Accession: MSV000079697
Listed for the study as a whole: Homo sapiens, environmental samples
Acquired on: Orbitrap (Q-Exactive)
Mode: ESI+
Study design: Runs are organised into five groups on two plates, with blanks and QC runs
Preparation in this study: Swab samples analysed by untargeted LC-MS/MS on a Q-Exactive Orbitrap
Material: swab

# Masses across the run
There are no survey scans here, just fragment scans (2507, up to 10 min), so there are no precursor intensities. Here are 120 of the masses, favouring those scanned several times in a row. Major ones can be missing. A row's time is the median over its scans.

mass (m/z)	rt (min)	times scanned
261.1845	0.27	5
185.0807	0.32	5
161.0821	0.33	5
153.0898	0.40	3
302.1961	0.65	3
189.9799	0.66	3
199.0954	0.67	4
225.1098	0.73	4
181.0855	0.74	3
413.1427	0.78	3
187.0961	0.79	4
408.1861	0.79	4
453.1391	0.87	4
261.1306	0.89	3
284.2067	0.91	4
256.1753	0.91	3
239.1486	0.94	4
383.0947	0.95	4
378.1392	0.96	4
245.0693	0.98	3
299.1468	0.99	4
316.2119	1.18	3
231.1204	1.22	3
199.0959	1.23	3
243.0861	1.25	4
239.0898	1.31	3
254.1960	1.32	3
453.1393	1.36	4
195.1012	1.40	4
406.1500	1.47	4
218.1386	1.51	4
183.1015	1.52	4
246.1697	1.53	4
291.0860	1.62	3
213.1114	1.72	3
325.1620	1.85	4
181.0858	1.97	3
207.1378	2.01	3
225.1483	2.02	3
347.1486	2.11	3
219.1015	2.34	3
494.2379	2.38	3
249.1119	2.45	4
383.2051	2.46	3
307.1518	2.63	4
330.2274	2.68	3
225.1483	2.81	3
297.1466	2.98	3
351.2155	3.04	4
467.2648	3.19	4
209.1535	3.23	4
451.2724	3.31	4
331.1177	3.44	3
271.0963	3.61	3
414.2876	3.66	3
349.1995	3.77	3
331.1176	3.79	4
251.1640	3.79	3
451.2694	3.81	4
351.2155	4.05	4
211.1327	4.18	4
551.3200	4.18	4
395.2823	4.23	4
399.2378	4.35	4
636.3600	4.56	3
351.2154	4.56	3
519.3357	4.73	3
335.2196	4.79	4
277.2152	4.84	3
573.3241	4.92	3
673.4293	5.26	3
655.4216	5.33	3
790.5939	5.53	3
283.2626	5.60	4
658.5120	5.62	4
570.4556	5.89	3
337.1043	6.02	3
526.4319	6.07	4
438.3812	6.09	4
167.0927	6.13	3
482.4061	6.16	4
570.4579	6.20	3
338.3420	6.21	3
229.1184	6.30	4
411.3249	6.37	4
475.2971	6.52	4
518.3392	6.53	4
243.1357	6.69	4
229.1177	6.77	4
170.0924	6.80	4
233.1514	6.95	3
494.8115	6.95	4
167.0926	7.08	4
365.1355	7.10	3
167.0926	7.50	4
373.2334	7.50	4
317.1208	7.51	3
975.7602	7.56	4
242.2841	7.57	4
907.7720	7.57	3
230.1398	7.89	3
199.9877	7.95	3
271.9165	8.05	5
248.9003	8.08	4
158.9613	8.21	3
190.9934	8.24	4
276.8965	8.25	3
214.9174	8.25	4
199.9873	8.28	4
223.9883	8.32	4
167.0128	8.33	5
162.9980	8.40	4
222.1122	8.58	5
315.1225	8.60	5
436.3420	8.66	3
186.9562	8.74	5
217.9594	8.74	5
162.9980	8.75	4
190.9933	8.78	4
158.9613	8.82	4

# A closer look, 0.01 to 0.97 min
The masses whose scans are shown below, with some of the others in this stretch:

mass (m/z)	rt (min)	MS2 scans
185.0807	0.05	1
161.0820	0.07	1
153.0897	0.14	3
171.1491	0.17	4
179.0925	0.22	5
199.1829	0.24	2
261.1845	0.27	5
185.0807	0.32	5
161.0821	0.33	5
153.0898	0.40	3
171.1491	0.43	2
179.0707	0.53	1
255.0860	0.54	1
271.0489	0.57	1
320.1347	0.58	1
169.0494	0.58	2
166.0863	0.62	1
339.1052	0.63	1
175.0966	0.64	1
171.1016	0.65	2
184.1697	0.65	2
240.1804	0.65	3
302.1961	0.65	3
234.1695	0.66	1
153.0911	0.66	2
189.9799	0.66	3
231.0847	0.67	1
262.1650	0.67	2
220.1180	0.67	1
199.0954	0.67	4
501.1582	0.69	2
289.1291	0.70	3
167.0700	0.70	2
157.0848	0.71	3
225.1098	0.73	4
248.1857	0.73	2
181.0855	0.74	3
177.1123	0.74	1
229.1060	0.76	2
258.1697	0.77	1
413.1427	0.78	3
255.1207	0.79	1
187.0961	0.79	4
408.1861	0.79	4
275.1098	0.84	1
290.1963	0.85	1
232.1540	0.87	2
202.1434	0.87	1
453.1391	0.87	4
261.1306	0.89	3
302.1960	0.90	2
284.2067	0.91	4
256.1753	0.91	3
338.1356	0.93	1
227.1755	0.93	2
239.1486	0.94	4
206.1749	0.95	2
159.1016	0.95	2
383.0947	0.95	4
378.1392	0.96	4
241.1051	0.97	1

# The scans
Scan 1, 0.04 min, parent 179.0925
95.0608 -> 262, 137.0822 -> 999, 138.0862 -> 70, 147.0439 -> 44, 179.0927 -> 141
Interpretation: Ion formula C8H11N4O+; adduct and structure open.
Assigned peaks: m/z 95.0608 C5H7N2+ (loss of C3H4N2O); m/z 137.0822 C6H9N4+ (loss of C2H2O); m/z 179.0927 C8H11N4O+ (precursor)

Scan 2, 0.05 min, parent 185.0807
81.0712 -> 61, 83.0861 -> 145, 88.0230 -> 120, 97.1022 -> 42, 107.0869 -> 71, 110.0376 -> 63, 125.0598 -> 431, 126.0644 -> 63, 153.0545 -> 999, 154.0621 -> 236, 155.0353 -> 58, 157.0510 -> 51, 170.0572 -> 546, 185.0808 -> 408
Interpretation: Likely formula C9H12O4 ([M+H]+, ion C9H13O4+). Likely class: Phenols.
Assigned peaks: m/z 83.0861 C6H11+; m/z 97.1022 C7H13+ (loss of C2O4); m/z 125.0598 C7H9O2+ (loss of C2H4O2); m/z 153.0545 C8H9O3+ (loss of CH4O); m/z 154.0621 C8H10O3+•; m/z 170.0572 C8H10O4+•; m/z 185.0808 C9H13O4+ (precursor)

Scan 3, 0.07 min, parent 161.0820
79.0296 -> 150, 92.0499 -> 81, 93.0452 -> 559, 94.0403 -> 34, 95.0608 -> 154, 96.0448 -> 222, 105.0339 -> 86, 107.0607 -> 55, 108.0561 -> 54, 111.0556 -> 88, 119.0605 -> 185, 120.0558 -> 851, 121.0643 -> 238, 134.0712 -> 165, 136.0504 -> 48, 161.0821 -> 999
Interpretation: Ion formula C8H9N4+; adduct and structure open.
Assigned peaks: m/z 79.0296 C4H3N2+ (loss of C4H6N2); m/z 92.0499 C6H6N+ (loss of C2H3N3); m/z 93.0452 C5H5N2+ (loss of C3H4N2); m/z 94.0403 C4H4N3+ (loss of C4H5N); m/z 95.0608 C5H7N2+ (loss of C3H2N2); m/z 107.0607 C6H7N2+ (loss of C2H2N2); m/z 108.0561 C5H6N3+ (loss of C3H3N); m/z 119.0605 C7H7N2+ (loss of CH2N2); m/z 120.0558 C6H6N3+ (loss of C2H3N); m/z 121.0643 C6H7N3+•; m/z 134.0712 C7H8N3+ (loss of HCN); m/z 161.0821 C8H9N4+ (precursor)

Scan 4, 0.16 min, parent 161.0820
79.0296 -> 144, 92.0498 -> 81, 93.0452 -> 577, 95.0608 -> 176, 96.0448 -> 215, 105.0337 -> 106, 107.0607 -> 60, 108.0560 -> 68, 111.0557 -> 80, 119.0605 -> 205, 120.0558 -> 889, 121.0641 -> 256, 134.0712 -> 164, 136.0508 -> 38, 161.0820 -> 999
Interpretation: Ion formula C8H9N4+; adduct and structure open.
Assigned peaks: m/z 79.0296 C4H3N2+ (loss of C4H6N2); m/z 92.0498 C6H6N+ (loss of C2H3N3); m/z 93.0452 C5H5N2+ (loss of C3H4N2); m/z 95.0608 C5H7N2+ (loss of C3H2N2); m/z 107.0607 C6H7N2+ (loss of C2H2N2); m/z 108.0560 C5H6N3+ (loss of C3H3N); m/z 119.0605 C7H7N2+ (loss of CH2N2); m/z 120.0558 C6H6N3+ (loss of C2H3N); m/z 121.0641 C6H7N3+•; m/z 134.0712 C7H8N3+ (loss of HCN); m/z 161.0820 C8H9N4+ (precursor)

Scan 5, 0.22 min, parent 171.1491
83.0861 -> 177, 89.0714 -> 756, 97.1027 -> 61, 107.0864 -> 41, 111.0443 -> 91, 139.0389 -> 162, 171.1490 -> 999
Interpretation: Likely formula C9H18N2O ([M+H]+, ion C9H19N2O+).
Candidates for C9H18N2O [M+H]+, with the chance of each: 0.25 3-Cyclohexyl-1,1-dimethylurea, CN(C)C(=O)NC1CCCCC1; 0.05 1-Cyclohexyl-3-ethylurea, CCNC(=O)NC1CCCCC1; 0.70 other
Assigned peaks: m/z 83.0861 C6H11+ (loss of C3H8N2O); m/z 89.0714 C3H9N2O+ (loss of C6H10); m/z 107.0864 C8H11+; m/z 171.1490 C9H19N2O+ (precursor)

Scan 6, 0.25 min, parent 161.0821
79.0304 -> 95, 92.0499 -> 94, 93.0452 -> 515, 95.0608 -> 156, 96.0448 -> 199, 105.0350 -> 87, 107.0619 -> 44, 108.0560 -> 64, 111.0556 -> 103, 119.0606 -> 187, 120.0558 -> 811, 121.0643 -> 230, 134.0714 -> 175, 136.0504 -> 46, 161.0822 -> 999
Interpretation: Ion formula C8H9N4+; adduct and structure open.
Assigned peaks: m/z 92.0499 C6H6N+ (loss of C2H3N3); m/z 93.0452 C5H5N2+ (loss of C3H4N2); m/z 95.0608 C5H7N2+ (loss of C3H2N2); m/z 108.0560 C5H6N3+ (loss of C3H3N); m/z 119.0606 C7H7N2+ (loss of CH2N2); m/z 120.0558 C6H6N3+ (loss of C2H3N); m/z 121.0643 C6H7N3+•; m/z 134.0714 C7H8N3+ (loss of HCN); m/z 161.0822 C8H9N4+ (precursor)

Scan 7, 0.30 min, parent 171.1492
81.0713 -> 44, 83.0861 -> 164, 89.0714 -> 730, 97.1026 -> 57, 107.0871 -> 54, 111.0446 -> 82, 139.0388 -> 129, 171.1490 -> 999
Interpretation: Likely formula C9H18N2O ([M+H]+, ion C9H19N2O+).
Candidates for C9H18N2O [M+H]+, with the chance of each: 0.25 3-Cyclohexyl-1,1-dimethylurea, CN(C)C(=O)NC1CCCCC1; 0.05 1-Cyclohexyl-3-ethylurea, CCNC(=O)NC1CCCCC1; 0.70 other
Assigned peaks: m/z 83.0861 C6H11+ (loss of C3H8N2O); m/z 89.0714 C3H9N2O+ (loss of C6H10); m/z 171.1490 C9H19N2O+ (precursor)

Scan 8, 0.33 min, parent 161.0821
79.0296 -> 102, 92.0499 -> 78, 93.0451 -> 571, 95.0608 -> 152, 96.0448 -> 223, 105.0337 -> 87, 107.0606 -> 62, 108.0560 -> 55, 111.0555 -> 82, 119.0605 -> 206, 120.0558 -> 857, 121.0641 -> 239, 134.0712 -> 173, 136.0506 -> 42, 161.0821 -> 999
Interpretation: Ion formula C8H9N4+; adduct and structure open.
Assigned peaks: m/z 79.0296 C4H3N2+ (loss of C4H6N2); m/z 92.0499 C6H6N+ (loss of C2H3N3); m/z 93.0451 C5H5N2+ (loss of C3H4N2); m/z 95.0608 C5H7N2+ (loss of C3H2N2); m/z 107.0606 C6H7N2+ (loss of C2H2N2); m/z 108.0560 C5H6N3+ (loss of C3H3N); m/z 119.0605 C7H7N2+ (loss of CH2N2); m/z 120.0558 C6H6N3+ (loss of C2H3N); m/z 121.0641 C6H7N3+•; m/z 134.0712 C7H8N3+ (loss of HCN); m/z 161.0821 C8H9N4+ (precursor)

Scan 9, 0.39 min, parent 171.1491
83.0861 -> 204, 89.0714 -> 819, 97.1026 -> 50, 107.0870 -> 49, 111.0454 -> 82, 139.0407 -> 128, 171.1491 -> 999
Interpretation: Likely formula C9H18N2O ([M+H]+, ion C9H19N2O+).
Candidates for C9H18N2O [M+H]+, with the chance of each: 0.25 3-Cyclohexyl-1,1-dimethylurea, CN(C)C(=O)NC1CCCCC1; 0.05 1-Cyclohexyl-3-ethylurea, CCNC(=O)NC1CCCCC1; 0.70 other
Assigned peaks: m/z 83.0861 C6H11+ (loss of C3H8N2O); m/z 89.0714 C3H9N2O+ (loss of C6H10); m/z 171.1491 C9H19N2O+ (precursor)

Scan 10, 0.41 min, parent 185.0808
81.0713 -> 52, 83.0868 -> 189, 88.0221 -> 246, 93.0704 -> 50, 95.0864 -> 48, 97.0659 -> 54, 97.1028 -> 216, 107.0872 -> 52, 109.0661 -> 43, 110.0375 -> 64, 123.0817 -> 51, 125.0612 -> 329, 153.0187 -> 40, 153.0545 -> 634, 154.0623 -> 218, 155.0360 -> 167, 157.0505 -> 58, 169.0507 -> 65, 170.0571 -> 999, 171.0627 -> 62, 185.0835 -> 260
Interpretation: Likely formula C9H12O4 ([M+H]+, ion C9H13O4+).
Assigned peaks: m/z 93.0704 C7H9+ (loss of C2H4O4); m/z 95.0864 C7H11+ (loss of C2H2O4); m/z 153.0545 C8H9O3+ (loss of CH4O); m/z 154.0623 C8H10O3+•; m/z 157.0505 C7H9O4+ (loss of C2H4); m/z 170.0571 C8H10O4+•

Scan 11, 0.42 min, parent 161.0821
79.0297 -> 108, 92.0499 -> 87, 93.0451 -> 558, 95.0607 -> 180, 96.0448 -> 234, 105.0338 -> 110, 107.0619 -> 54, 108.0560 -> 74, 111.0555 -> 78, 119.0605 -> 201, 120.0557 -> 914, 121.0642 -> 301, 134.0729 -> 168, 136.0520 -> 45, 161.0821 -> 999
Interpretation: Ion formula C8H9N4+; adduct and structure open.
Assigned peaks: m/z 79.0297 C4H3N2+ (loss of C4H6N2); m/z 92.0499 C6H6N+ (loss of C2H3N3); m/z 93.0451 C5H5N2+ (loss of C3H4N2); m/z 95.0607 C5H7N2+ (loss of C3H2N2); m/z 108.0560 C5H6N3+ (loss of C3H3N); m/z 119.0605 C7H7N2+ (loss of CH2N2); m/z 120.0557 C6H6N3+ (loss of C2H3N); m/z 121.0642 C6H7N3+•; m/z 161.0821 C8H9N4+ (precursor)

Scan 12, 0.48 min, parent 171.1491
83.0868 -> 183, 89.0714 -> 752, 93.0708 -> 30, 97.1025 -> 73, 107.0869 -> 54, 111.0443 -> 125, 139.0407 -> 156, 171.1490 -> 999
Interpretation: Likely formula C9H18N2O ([M+H]+, ion C9H19N2O+).
Candidates for C9H18N2O [M+H]+, with the chance of each: 0.25 3-Cyclohexyl-1,1-dimethylurea, CN(C)C(=O)NC1CCCCC1; 0.05 1-Cyclohexyl-3-ethylurea, CCNC(=O)NC1CCCCC1; 0.70 other
Assigned peaks: m/z 89.0714 C3H9N2O+ (loss of C6H10); m/z 93.0708 C7H9+; m/z 171.1490 C9H19N2O+ (precursor)

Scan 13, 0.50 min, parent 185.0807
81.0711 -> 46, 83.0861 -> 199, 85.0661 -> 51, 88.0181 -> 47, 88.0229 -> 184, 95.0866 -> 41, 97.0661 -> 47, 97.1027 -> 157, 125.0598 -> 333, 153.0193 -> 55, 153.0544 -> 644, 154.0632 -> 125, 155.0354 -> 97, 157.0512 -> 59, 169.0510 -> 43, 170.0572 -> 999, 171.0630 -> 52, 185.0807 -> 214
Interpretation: Likely formula C9H12O4 ([M+H]+, ion C9H13O4+).
Assigned peaks: m/z 83.0861 C6H11+; m/z 95.0866 C7H11+ (loss of C2H2O4); m/z 125.0598 C7H9O2+ (loss of C2H4O2); m/z 153.0544 C8H9O3+ (loss of CH4O); m/z 154.0632 C8H10O3+•; m/z 170.0572 C8H10O4+•; m/z 185.0807 C9H13O4+ (precursor)

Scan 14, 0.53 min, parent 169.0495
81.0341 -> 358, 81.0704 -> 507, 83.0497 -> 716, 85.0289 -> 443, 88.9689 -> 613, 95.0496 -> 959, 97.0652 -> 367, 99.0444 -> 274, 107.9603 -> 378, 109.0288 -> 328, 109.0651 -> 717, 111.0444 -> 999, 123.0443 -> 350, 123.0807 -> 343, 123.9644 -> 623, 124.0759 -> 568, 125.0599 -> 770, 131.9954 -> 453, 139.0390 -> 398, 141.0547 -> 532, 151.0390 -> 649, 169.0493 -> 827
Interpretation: Ion formula C8H9O4+; adduct and structure open.
Assigned peaks: m/z 81.0341 C5H5O+ (loss of C3H4O3); m/z 81.0704 C6H9+ (loss of C2O4); m/z 83.0497 C5H7O+ (loss of C3H2O3); m/z 85.0289 C4H5O2+ (loss of C4H4O2); m/z 95.0496 C6H7O+ (loss of C2H2O3); m/z 97.0652 C6H9O+ (loss of C2O3); m/z 99.0444 C5H7O2+ (loss of C3H2O2); m/z 109.0288 C6H5O2+ (loss of C2H4O2); m/z 111.0444 C6H7O2+ (loss of C2H2O2); m/z 123.0443 C7H7O2+ (loss of CH2O2); m/z 125.0599 C7H9O2+ (loss of CO2); m/z 139.0390 C7H7O3+ (loss of CH2O); m/z 141.0547 C7H9O3+ (loss of CO); m/z 151.0390 C8H7O3+ (loss of H2O); m/z 169.0493 C8H9O4+ (precursor)

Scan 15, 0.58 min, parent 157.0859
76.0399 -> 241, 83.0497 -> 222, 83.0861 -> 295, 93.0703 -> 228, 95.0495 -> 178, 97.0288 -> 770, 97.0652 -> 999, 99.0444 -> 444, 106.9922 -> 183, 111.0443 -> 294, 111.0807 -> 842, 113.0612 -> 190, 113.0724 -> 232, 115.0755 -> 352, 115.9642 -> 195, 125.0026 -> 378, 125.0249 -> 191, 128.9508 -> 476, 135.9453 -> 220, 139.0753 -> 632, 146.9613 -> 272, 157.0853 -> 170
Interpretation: Likely formula C8H12O3 ([M+H]+, ion C8H13O3+).
Assigned peaks: m/z 83.0497 C5H7O+ (loss of C3H6O2); m/z 83.0861 C6H11+ (loss of C2H2O3); m/z 93.0703 C7H9+ (loss of CH2O2 + H2O); m/z 95.0495 C6H7O+ (loss of C2H6O2); m/z 97.0288 C5H5O2+ (loss of C3H8O); m/z 97.0652 C6H9O+ (loss of C2H4O2); m/z 99.0444 C5H7O2+ (loss of C3H6O); m/z 111.0443 C6H7O2+ (loss of C2H6O); m/z 111.0807 C7H11O+ (loss of CH2O2); m/z 115.0755 C6H11O2+ (loss of C2H2O); m/z 139.0753 C8H11O2+ (loss of H2O); m/z 157.0853 C8H13O3+ (precursor)

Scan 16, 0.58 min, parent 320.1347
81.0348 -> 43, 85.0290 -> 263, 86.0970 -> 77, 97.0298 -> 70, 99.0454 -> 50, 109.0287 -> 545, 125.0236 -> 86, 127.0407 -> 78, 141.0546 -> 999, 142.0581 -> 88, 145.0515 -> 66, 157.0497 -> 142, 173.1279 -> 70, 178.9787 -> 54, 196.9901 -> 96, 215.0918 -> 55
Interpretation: Likely formula C13H18O8 ([M+NH4]+, ion C13H22NO8+). Likely class: Organooxygen compounds.
Candidates for C13H18O8 [M+NH4]+, with the chance of each: 0.26 Methoxybenzenediol + O-Hex, COc1cc(O)ccc1OC1OC(CO)C(O)C(O)C1O; 0.13 COc1cc(O)cc(OC2OC(CO)C(O)C(O)C2O)c1; 0.12 Tachioside, COc1cc(OC2OC(CO)C(O)C(O)C2O)ccc1O; 0.07 COc1ccc(O)c(OC2OC(CO)C(O)C(O)C2O)c1; 0.06 COc1c(O)cccc1OC1OC(CO)C(O)C(O)C1O; 0.36 other
Assigned peaks: m/z 85.0290 C4H5O2+; m/z 109.0287 C6H5O2+; m/z 125.0236 C6H5O3+; m/z 141.0546 C7H9O3+; m/z 157.0497 C7H9O4+; m/z 215.0918 C10H15O5+

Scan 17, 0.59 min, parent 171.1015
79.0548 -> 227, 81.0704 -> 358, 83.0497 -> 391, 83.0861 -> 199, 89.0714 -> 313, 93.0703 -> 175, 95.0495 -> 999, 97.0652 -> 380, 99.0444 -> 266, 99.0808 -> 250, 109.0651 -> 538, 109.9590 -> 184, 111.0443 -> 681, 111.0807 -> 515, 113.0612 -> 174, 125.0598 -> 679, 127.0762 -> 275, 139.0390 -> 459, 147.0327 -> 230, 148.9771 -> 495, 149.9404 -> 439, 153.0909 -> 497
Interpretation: Ion formula C9H15O3+; adduct and structure open.
Assigned peaks: m/z 79.0548 C6H7+ (loss of C3H8O3); m/z 81.0704 C6H9+ (loss of C3H6O3); m/z 83.0497 C5H7O+ (loss of C4H8O2); m/z 83.0861 C6H11+ (loss of C3H4O3); m/z 93.0703 C7H9+ (loss of C2H6O3); m/z 95.0495 C6H7O+ (loss of C3H8O2); m/z 97.0652 C6H9O+ (loss of C3H6O2); m/z 99.0444 C5H7O2+ (loss of C4H8O); m/z 99.0808 C6H11O+ (loss of C3H4O2); m/z 109.0651 C7H9O+ (loss of C2H6O2); m/z 111.0443 C6H7O2+ (loss of C3H8O); m/z 111.0807 C7H11O+ (loss of C2H4O2); m/z 125.0598 C7H9O2+ (loss of C2H6O); m/z 127.0762 C7H11O2+ (loss of C2H4O)

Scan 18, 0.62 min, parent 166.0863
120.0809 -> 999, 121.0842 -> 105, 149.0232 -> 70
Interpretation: Ion formula C9H12NO2+; adduct and structure open.
Assigned peaks: m/z 120.0809 C8H10N+ (loss of CH2O2)

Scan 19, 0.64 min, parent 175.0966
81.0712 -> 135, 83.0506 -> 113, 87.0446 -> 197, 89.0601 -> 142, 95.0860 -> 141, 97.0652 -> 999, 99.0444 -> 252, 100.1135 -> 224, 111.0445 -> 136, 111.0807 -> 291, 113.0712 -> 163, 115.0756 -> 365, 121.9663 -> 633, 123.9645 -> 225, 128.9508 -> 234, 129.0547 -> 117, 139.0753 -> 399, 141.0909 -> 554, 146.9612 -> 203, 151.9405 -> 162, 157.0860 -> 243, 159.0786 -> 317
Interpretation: Likely formula C8H14O4 ([M+H]+, ion C8H15O4+).
Assigned peaks: m/z 87.0446 C4H7O2+ (loss of C4H8O2); m/z 89.0601 C4H9O2+ (loss of C4H6O2); m/z 95.0860 C7H11+ (loss of CH4O4); m/z 97.0652 C6H9O+ (loss of C2H6O3); m/z 99.0444 C5H7O2+ (loss of C3H8O2); m/z 111.0445 C6H7O2+; m/z 111.0807 C7H11O+ (loss of CH2O2 + H2O); m/z 115.0756 C6H11O2+ (loss of C2H4O2); m/z 129.0547 C6H9O3+ (loss of C2H6O); m/z 139.0753 C8H11O2+ (loss of 2 H2O); m/z 157.0860 C8H13O3+ (loss of H2O)

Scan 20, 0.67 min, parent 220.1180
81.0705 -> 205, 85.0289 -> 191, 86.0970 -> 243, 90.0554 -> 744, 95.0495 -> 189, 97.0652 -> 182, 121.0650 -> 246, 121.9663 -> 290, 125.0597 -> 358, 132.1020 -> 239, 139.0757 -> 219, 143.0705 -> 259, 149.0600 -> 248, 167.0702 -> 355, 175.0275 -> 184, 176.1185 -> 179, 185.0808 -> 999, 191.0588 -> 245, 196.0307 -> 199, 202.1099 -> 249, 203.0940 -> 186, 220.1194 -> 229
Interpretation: Likely formula C9H17NO5 ([M+H]+, ion C9H18NO5+).
Assigned peaks: m/z 81.0705 C6H9+; m/z 85.0289 C4H5O2+; m/z 86.0970 C5H12N+; m/z 90.0554 C3H8NO2+; m/z 95.0495 C6H7O+; m/z 97.0652 C6H9O+; m/z 121.0650 C8H9O+; m/z 125.0597 C7H9O2+; m/z 132.1020 C6H14NO2+ (loss of C3H4O3); m/z 139.0757 C8H11O2+; m/z 143.0705 C7H11O3+ (loss of C2H7NO2); m/z 149.0600 C9H9O2+; m/z 167.0702 C9H11O3+ (loss of 2 H2O + NH3); m/z 185.0808 C9H13O4+ (loss of H2O + NH3); m/z 220.1194 C9H18NO5+ (precursor)

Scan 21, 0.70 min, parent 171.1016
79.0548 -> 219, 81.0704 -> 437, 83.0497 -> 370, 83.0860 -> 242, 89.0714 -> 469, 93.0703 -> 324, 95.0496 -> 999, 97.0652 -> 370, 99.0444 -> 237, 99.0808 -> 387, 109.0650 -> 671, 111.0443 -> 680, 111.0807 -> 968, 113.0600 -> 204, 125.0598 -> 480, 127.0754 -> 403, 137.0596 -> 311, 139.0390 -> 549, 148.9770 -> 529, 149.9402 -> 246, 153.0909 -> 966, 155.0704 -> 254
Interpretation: Ion formula C9H15O3+; adduct and structure open.
Assigned peaks: m/z 79.0548 C6H7+ (loss of C3H8O3); m/z 81.0704 C6H9+ (loss of C3H6O3); m/z 83.0497 C5H7O+ (loss of C4H8O2); m/z 83.0860 C6H11+ (loss of C3H4O3); m/z 93.0703 C7H9+ (loss of C2H6O3); m/z 95.0496 C6H7O+ (loss of C3H8O2); m/z 97.0652 C6H9O+ (loss of C3H6O2); m/z 99.0444 C5H7O2+ (loss of C4H8O); m/z 99.0808 C6H11O+ (loss of C3H4O2); m/z 109.0650 C7H9O+ (loss of C2H6O2); m/z 111.0443 C6H7O2+ (loss of C3H8O); m/z 111.0807 C7H11O+ (loss of C2H4O2); m/z 113.0600 C6H9O2+ (loss of C3H6O); m/z 125.0598 C7H9O2+ (loss of C2H6O); m/z 127.0754 C7H11O2+ (loss of C2H4O); m/z 137.0596 C8H9O2+; m/z 155.0704 C8H11O3+ (loss of CH4)

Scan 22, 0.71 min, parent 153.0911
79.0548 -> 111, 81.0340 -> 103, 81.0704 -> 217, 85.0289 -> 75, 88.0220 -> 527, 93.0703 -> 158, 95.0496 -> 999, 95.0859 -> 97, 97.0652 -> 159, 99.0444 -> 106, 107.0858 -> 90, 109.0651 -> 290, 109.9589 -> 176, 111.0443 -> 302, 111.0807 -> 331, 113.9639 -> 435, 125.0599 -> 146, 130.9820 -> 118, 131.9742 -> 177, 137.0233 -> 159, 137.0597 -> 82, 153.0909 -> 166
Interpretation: Ion formula C9H13O2+; adduct and structure open.
Assigned peaks: m/z 79.0548 C6H7+ (loss of C3H6O2); m/z 81.0340 C5H5O+ (loss of C4H8O); m/z 81.0704 C6H9+ (loss of C3H4O2); m/z 85.0289 C4H5O2+ (loss of C5H8); m/z 93.0703 C7H9+ (loss of C2H4O2); m/z 95.0496 C6H7O+ (loss of C3H6O); m/z 95.0859 C7H11+ (loss of C2H2O2); m/z 97.0652 C6H9O+ (loss of C3H4O); m/z 99.0444 C5H7O2+ (loss of C4H6); m/z 107.0858 C8H11+ (loss of CH2O2); m/z 109.0651 C7H9O+ (loss of C2H4O); m/z 111.0443 C6H7O2+ (loss of C3H6); m/z 111.0807 C7H11O+ (loss of C2H2O); m/z 125.0599 C7H9O2+ (loss of C2H4); m/z 137.0597 C8H9O2+ (loss of CH4)

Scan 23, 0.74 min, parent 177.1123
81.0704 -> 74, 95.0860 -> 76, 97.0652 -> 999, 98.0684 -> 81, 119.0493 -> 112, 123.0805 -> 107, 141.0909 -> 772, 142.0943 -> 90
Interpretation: Likely formula C8H16O4 ([M+H]+, ion C8H17O4+).
Candidates for C8H16O4 [M+H]+, with the chance of each: 0.18 CC(O)C1(O)CCC(O)OC1C (in silico); 0.04 2,3-Dihydropyrenophorolic acid, CC(O)CCC(O)CCC(=O)O; 0.78 other
Assigned peaks: m/z 81.0704 C6H9+; m/z 95.0860 C7H11+; m/z 97.0652 C6H9O+; m/z 141.0909 C8H13O2+ (loss of 2 H2O)

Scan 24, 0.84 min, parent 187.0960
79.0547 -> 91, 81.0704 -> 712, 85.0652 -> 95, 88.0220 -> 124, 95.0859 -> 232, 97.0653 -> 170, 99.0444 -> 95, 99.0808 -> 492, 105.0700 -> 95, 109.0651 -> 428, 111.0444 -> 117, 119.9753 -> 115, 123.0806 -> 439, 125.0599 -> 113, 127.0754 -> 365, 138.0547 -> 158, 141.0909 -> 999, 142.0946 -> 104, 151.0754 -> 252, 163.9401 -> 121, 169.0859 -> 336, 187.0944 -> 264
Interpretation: Likely formula C9H14O4 ([M+H]+, ion C9H15O4+).
Assigned peaks: m/z 79.0547 C6H7+; m/z 81.0704 C6H9+; m/z 85.0652 C5H9O+; m/z 95.0859 C7H11+ (loss of C2H4O4); m/z 97.0653 C6H9O+ (loss of C3H6O3); m/z 99.0444 C5H7O2+ (loss of C4H8O2); m/z 99.0808 C6H11O+ (loss of C3H4O3); m/z 105.0700 C8H9+; m/z 109.0651 C7H9O+ (loss of C2H6O3); m/z 111.0444 C6H7O2+ (loss of C3H8O2); m/z 125.0599 C7H9O2+ (loss of C2H6O2); m/z 127.0754 C7H11O2+ (loss of C2H4O2); m/z 141.0909 C8H13O2+ (loss of CH2O2); m/z 151.0754 C9H11O2+ (loss of 2 H2O); m/z 169.0859 C9H13O3+ (loss of H2O)

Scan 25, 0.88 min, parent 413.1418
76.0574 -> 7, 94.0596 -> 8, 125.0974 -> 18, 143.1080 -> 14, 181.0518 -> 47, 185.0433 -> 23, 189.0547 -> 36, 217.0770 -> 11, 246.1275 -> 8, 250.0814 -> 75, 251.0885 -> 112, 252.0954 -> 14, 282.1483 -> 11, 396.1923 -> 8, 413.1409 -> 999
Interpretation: Likely formula C17H26O10 ([M+Na]+, ion C17H26NaO10+).
Candidates for C17H26O10 [M+Na]+, with the chance of each: 0.48 COc1cc(CC(O)CO)cc(OC)c1OC1OC(CO)C(O)C(O)C1O; 0.52 other
Assigned peaks: m/z 189.0547 C11H9O3+; m/z 250.0814 C11H15NaO5+•; m/z 251.0885 C11H16NaO5+; m/z 413.1409 C17H26NaO10+ (precursor)

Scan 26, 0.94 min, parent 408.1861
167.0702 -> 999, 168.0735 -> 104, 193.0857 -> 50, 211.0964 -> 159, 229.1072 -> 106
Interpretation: Appears at about the same time as scan 25, and together they fit one molecule, C17H26O10, as [M+Na]+ there and [M+NH4]+ here. [M+NH4]+ of C17H26O10; a weak lead is COc1cc(CC(O)CO)cc(OC)c1OC1OC(CO)C(O)C(O)C1O or something close to it.
Assigned peaks: m/z 167.0702 C9H11O3+; m/z 193.0857 C11H13O3+; m/z 211.0964 C11H15O4+; m/z 229.1072 C11H17O5+

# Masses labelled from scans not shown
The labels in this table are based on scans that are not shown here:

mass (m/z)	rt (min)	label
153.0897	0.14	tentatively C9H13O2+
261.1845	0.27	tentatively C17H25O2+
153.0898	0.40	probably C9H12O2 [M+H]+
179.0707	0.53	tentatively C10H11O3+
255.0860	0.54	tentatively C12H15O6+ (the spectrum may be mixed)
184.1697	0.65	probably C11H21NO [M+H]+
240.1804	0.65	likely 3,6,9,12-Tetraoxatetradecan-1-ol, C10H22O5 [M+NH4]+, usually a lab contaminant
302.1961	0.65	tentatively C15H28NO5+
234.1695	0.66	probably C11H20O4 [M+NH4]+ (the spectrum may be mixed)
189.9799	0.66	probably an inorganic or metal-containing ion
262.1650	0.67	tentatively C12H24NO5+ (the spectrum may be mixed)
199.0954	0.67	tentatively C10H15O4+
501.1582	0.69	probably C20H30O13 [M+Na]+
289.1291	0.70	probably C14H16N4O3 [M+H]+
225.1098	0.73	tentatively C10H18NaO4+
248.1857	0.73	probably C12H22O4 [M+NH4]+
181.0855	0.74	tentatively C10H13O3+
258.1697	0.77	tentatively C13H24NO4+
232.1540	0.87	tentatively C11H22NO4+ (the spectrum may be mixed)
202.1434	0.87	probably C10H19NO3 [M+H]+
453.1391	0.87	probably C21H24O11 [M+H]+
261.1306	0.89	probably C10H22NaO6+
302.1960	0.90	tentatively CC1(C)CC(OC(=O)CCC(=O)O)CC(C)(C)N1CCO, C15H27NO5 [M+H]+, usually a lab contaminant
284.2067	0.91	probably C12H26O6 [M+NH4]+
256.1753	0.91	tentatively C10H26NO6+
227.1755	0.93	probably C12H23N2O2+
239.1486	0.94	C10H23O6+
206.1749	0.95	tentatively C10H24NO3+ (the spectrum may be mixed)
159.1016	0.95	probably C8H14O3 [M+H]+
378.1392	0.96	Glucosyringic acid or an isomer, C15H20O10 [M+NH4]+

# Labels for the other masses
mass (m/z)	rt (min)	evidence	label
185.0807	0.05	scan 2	probably C9H12O4 [M+H]+
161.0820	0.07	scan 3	C8H9N4+
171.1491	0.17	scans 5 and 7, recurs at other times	probably C9H18N2O [M+H]+ (perhaps background, or a peak's tail)
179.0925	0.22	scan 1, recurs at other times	C8H11N4O+ (perhaps background, or a peak's tail)
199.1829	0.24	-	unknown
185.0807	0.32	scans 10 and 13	probably C9H12O4 [M+H]+
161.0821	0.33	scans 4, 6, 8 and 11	C8H9N4+
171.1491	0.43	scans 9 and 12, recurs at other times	probably C9H18N2O [M+H]+ (perhaps background, or a peak's tail)
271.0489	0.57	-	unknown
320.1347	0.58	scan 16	probably C13H18O8 [M+NH4]+
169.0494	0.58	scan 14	C8H9O4+
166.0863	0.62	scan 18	C9H12NO2+
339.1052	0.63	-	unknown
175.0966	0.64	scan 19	probably C8H14O4 [M+H]+
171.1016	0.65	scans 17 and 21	C9H15O3+
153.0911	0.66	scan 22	C9H13O2+
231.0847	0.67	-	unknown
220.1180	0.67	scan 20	probably C9H17NO5 [M+H]+
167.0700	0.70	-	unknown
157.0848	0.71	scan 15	probably C8H12O3 [M+H]+
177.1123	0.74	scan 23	probably C8H16O4 [M+H]+
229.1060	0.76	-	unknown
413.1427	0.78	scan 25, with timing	probably [M+Na]+ of the molecule that gives 408.1861 (tentatively COc1cc(CC(O)CO)cc(OC)c1OC1OC(CO)C(O)C(O)C1O or an isomer)
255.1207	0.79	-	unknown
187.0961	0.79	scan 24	probably C9H14O4 [M+H]+
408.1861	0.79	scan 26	tentatively COc1cc(CC(O)CO)cc(OC)c1OC1OC(CO)C(O)C(O)C1O or an isomer, C17H26O10 [M+NH4]+
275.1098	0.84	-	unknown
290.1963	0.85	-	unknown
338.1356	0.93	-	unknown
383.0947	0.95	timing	probably [M+Na]+ of the molecule that gives 378.1392 (Glucosyringic acid or an isomer)
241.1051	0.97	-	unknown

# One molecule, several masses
- At 0.79 min, 2 masses probably come from one molecule, tentatively COc1cc(CC(O)CO)cc(OC)c1OC1OC(CO)C(O)C(O)C1O or an isomer (C17H26O10): 408.1861 [M+NH4]+ and 413.1427 [M+Na]+.
- At 0.96 min, 2 masses probably come from one molecule, Glucosyringic acid or an isomer (C15H20O10): 378.1392 [M+NH4]+ and 383.0947 [M+Na]+.